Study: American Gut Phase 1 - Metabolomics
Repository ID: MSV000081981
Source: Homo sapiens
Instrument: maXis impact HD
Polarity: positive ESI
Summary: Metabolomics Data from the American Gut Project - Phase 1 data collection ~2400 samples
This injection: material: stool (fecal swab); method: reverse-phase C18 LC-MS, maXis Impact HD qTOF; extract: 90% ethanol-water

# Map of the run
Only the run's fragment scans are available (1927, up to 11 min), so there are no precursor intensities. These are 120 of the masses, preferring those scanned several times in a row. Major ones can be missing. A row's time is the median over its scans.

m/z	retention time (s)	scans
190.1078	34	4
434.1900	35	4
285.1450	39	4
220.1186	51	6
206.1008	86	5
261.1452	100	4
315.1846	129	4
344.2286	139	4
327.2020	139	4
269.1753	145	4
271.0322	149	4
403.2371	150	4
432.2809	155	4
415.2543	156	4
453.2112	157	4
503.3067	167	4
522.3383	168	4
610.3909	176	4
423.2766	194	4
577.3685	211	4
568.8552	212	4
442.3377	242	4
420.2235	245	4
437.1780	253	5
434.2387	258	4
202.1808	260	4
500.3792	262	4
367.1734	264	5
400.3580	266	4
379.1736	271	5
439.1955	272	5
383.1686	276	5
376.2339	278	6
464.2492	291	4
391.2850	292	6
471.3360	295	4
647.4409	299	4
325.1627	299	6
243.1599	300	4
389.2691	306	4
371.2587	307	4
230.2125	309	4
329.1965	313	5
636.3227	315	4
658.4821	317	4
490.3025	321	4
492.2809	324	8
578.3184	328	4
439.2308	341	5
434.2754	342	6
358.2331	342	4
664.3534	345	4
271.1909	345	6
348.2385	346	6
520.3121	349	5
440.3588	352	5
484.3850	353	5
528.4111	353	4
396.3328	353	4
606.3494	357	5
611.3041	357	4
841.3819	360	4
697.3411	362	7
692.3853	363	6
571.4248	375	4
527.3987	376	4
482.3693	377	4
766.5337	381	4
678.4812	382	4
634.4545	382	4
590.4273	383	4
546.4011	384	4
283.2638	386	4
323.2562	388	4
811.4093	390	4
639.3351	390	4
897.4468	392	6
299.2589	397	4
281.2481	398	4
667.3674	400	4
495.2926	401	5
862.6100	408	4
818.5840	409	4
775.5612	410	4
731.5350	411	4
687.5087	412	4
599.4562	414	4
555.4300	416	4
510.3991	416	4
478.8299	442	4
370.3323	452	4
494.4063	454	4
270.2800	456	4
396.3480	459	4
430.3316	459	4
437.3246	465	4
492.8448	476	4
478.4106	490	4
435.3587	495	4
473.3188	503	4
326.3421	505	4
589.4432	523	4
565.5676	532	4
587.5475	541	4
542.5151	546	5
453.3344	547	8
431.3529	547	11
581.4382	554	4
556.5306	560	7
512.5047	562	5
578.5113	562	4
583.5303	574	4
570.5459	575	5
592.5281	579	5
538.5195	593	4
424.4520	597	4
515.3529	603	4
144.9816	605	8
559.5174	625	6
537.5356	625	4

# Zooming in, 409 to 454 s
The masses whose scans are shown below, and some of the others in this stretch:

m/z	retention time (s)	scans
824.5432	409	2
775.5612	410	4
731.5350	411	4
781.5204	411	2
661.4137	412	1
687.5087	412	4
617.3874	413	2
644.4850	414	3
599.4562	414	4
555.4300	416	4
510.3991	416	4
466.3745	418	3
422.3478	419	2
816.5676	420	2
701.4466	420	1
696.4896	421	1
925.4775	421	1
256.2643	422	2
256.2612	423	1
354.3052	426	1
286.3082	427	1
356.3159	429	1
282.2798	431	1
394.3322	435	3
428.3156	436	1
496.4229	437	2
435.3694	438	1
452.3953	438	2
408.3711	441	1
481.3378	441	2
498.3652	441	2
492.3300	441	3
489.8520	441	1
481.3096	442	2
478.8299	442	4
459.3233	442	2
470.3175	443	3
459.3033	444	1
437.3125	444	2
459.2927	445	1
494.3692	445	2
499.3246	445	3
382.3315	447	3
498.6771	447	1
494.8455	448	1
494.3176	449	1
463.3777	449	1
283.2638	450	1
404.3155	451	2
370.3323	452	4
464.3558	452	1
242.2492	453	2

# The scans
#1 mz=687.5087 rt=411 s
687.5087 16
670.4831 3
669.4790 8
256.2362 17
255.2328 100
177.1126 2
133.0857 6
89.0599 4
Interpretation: Best ion formula, uncertain: C35H73O12+. Estimated probability 0.74. Class: Organooxygen compounds. What was isolated is the M+2 isotope of that ion.

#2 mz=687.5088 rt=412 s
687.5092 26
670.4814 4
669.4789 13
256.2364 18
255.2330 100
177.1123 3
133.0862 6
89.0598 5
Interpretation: C35H73O12+; most likely C35H72O12 as [M+H]+. No structure assigned. Estimated probability 0.71. Class: Organooxygen compounds. What was isolated is the M+2 isotope of that ion.

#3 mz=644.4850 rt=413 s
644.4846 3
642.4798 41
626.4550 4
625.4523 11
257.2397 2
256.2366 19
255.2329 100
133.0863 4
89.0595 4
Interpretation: Best ion formula, uncertain: C34H71KNO7+. Another ion of the same compound would help confirm this. Estimated probability 0.70.

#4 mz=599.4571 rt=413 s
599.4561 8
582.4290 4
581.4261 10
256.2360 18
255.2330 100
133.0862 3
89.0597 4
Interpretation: Best ion formula, uncertain: C31H65O10+. What was isolated is the M+2 isotope of that ion. Estimated probability 0.59.

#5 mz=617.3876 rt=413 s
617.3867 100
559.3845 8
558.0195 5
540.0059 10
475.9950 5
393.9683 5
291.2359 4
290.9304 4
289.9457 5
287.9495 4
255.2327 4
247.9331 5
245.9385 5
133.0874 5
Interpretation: Best ion formula, uncertain: C30H58NaO11+. A better scan would help confirm this.

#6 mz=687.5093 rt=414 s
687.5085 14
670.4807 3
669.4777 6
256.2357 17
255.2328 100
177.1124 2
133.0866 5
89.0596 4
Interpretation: Best ion formula, uncertain: C35H73O12+. What was isolated is the M+2 isotope of that ion. Estimated probability 0.69.

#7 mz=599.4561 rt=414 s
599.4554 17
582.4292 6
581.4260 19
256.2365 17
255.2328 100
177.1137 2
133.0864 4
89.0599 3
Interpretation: Best ion formula, uncertain: C31H65O10+. What was isolated is the M+2 isotope of that ion. Estimated probability 0.67.

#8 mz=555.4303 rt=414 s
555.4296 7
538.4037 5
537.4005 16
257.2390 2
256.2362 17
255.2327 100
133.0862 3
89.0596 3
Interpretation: Best ion formula, uncertain: C29H61O9+. What was isolated is the M+2 isotope of that ion. Estimated probability 0.51.

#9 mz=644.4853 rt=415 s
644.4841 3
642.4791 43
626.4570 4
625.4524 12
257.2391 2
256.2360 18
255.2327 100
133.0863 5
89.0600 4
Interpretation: Best ion formula, uncertain: C34H71KNO7+. Another ion of the same compound would help confirm this. Estimated probability 0.71.

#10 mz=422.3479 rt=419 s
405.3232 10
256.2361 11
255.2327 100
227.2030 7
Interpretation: Best ion formula, uncertain: C22H48NO6+. Another ion of the same compound would help confirm this. Much of the strong signal is not assigned to this ion.

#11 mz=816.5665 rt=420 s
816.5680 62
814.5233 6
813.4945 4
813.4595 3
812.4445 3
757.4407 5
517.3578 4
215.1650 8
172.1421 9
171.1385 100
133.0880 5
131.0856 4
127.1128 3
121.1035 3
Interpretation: [M+NH4]+ of C40H78O15; a weak lead is CCCCCCCC(=O)OCCOCCOCCOCCOCCOCCOCCOCCOCCOCCOCCOCCOC(=O)CCCCCCC or something close to it. A better scan would help confirm this. Estimated probability 0.52.
Possible structures for C40H78O15 [M+NH4]+ (probability):
- CCCCCCCC(=O)OCCOCCOCCOCCOCCOCCOCCOCCOCCOCCOCCOCCOC(=O)CCCCCCC 0.39
- CCCCCCCCCC(=O)OCCOCCOCCOCCOCCOCCOCCOCCOCCOCCOCCOCCOC(=O)CCCCC 0.10
- CCCCC(CC)C(=O)OCCOCCOCCOCCOCCOCCOCCOCCOCCOCCOCCOCCOC(=O)C(CC)CCCC 0.10
- CCCCCCCC(=O)OCCOCCOCCOCCOCCOCCOCCOCCOCCOCCOCCOCCOC(=O)C(CC)CCCC 0.08
- none of these 0.33

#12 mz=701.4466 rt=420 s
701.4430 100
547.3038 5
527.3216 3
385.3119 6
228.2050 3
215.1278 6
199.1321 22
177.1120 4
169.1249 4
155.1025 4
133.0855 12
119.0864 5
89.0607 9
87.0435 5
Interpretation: Best ion formula, uncertain: C35H66NaO12+. Another ion of the same compound would help confirm this.

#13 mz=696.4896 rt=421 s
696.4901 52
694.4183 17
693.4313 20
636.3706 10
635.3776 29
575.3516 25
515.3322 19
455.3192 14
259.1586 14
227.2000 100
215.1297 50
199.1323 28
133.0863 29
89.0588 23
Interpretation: Best ion formula, uncertain: C35H70NO12+. A better scan would help confirm this. Estimated probability 0.77.

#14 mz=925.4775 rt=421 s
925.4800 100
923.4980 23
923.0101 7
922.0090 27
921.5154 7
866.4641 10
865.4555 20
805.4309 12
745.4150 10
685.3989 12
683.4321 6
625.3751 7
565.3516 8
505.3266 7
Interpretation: Mass differences fit C2H4O2 to 865.4555, C6H12O6 to 745.4150. Best ion formula, uncertain: C45H74NaO18+. Estimated probability 0.54.

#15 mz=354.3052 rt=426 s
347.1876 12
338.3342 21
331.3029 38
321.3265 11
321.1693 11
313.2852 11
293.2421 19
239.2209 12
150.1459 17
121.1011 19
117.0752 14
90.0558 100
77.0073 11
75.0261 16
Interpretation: Small ions: 121.1011 C9H13+, 90.0558 C3H8NO2+.

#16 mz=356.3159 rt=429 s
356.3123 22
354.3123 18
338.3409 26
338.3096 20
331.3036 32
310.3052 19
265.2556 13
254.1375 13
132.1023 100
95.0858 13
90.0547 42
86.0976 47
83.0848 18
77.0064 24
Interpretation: The ion is C21H42NO3+.

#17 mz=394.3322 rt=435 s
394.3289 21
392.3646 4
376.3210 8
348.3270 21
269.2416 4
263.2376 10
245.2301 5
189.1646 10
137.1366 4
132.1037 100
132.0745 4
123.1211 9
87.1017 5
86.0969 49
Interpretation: Mass differences fit CH2O2 to 348.3270. The ion is C24H44NO3+. A better scan would help confirm this. Much of the strong signal is not assigned to this ion.

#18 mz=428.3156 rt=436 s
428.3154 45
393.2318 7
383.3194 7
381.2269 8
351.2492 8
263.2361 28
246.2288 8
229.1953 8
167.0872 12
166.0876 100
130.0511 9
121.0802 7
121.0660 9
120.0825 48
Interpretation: The ion is C27H42NO3+. A better scan would help confirm this.

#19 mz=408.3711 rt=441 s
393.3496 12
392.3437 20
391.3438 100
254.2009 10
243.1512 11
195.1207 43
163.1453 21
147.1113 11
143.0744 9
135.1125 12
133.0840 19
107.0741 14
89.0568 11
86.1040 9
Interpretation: Mass differences fit NH3 to 391.3438. Best ion formula, uncertain: C22H50NO5+. A better scan would help confirm this. Much of the strong signal is not assigned to this ion.

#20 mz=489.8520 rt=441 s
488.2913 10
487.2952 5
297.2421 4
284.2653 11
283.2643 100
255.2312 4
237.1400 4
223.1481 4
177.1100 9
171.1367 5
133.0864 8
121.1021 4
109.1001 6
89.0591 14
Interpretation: Small ions: 89.0591 C4H9O2+.

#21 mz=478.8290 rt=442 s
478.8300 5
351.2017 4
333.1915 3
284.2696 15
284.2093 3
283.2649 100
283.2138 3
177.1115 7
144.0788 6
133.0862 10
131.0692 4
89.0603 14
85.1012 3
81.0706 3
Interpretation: Small ions: 89.0603 C4H9O2+.

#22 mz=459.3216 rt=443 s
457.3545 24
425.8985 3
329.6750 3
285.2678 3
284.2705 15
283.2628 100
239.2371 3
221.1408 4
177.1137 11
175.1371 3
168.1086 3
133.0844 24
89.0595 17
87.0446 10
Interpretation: Small ions: 89.0595 C4H9O2+, 87.0446 C4H7O2+.

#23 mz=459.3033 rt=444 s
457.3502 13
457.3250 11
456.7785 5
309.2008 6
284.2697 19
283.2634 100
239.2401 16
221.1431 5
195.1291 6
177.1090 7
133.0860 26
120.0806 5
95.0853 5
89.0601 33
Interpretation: Small ions: 95.0853 C7H11+, 89.0601 C4H9O2+.

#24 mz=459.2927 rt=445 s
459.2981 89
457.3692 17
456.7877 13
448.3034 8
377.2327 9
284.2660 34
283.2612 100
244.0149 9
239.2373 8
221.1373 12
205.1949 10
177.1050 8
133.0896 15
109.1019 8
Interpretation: Mass differences fit C6H8O6 to 283.2612. Small ions: 109.1019 C8H13+.

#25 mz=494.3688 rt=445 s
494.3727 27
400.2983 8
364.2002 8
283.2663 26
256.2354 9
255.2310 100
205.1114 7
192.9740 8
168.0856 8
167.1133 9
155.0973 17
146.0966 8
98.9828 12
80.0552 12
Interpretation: Small ions: 146.0966 C10H12N+.

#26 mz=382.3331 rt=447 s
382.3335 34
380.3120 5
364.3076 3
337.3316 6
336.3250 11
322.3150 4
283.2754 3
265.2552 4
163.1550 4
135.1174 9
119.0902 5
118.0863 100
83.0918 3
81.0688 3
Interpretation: Likely the lipid FA 18:1 amide of valine (C23H43NO3, [M+H]+). A better scan would help confirm this. Estimated probability 0.74.

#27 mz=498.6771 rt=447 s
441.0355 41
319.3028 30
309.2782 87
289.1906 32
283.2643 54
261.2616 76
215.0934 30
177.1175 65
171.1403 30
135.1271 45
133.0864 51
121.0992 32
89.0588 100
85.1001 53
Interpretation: Small ions: 89.0588 C4H9O2+, 85.1001 C6H13+.

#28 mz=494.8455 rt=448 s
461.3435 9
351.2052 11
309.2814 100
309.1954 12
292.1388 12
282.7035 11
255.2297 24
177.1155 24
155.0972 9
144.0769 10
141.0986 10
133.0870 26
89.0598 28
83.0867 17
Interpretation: Small ions: 89.0598 C4H9O2+.

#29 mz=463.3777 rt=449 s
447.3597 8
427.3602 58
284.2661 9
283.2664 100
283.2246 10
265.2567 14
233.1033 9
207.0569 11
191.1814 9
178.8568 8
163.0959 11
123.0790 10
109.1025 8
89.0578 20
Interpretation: The ion is C29H51O4+. A better scan would help confirm this. Much of the strong signal is not assigned to this ion.

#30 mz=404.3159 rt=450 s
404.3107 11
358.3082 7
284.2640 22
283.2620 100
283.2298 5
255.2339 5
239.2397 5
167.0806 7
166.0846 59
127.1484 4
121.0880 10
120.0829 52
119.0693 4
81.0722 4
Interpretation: Appears at about the same time as scan 26, and together they fit one molecule, C23H43NO3, as [M+H]+ there and [M+Na]+ here. So this ion is probably C23H43NNaO3+.

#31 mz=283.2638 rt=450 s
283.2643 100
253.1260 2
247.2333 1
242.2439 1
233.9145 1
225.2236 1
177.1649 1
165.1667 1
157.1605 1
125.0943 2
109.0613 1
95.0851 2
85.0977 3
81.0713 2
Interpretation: Best ion formula, uncertain: C18H35O2+. May be an in-source fragment.

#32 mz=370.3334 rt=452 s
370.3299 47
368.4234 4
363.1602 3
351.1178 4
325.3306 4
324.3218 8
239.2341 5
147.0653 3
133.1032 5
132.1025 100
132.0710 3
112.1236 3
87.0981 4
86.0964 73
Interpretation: The ion is C22H44NO3+. A better scan would help confirm this. Estimated probability 0.97.

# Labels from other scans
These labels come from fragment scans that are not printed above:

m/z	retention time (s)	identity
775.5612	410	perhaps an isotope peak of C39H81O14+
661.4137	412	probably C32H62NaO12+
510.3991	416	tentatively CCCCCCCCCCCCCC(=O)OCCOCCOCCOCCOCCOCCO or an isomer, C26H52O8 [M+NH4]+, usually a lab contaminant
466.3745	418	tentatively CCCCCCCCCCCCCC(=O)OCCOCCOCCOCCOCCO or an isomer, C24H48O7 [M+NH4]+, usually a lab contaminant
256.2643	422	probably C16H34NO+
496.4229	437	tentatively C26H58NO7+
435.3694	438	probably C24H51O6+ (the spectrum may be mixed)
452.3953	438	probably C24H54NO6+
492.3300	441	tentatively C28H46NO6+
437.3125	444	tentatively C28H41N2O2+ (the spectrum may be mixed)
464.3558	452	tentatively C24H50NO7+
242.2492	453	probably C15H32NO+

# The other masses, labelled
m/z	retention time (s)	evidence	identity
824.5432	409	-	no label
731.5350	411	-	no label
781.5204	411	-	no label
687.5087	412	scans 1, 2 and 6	perhaps an isotope peak of C35H73O12+
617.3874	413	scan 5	tentatively C30H58NaO11+
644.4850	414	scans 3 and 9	tentatively C34H71KNO7+
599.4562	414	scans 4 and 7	perhaps an isotope peak of C31H65O10+
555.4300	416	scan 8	perhaps an isotope peak of C29H61O9+
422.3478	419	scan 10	tentatively C22H48NO6+ (the spectrum may be mixed)
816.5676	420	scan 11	tentatively CCCCCCCC(=O)OCCOCCOCCOCCOCCOCCOCCOCCOCCOCCOCCOCCOC(=O)CCCCCCC or an isomer, C40H78O15 [M+NH4]+, usually a lab contaminant
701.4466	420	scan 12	tentatively C35H66NaO12+
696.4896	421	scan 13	tentatively C35H70NO12+
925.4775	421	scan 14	tentatively C45H74NaO18+
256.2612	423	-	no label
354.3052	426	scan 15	no label
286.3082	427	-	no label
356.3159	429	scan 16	probably C21H42NO3+
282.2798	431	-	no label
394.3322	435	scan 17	probably C24H44NO3+ (the spectrum may be mixed)
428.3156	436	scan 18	probably C27H42NO3+
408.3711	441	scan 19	tentatively C22H50NO5+ (the spectrum may be mixed)
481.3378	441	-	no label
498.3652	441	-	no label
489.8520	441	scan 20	no label
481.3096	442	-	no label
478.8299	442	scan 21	no label
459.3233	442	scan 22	no label
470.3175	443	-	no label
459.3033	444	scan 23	no label
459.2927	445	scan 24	no label
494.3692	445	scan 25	no label
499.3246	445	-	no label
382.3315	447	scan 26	likely FA 18:1 amide of valine, C23H43NO3 [M+H]+
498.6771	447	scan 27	no label
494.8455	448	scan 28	no label
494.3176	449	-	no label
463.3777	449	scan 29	probably C29H51O4+ (the spectrum may be mixed)
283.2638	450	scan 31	tentatively C18H35O2+
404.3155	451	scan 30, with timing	probably [M+Na]+ of the molecule that gives 382.3315 (likely FA 18:1 amide of valine)
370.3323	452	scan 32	probably C22H44NO3+

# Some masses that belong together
- At 447 s, 2 masses probably come from one molecule, likely FA 18:1 amide of valine (C23H43NO3): 382.3315 [M+H]+ and 404.3155 [M+Na]+.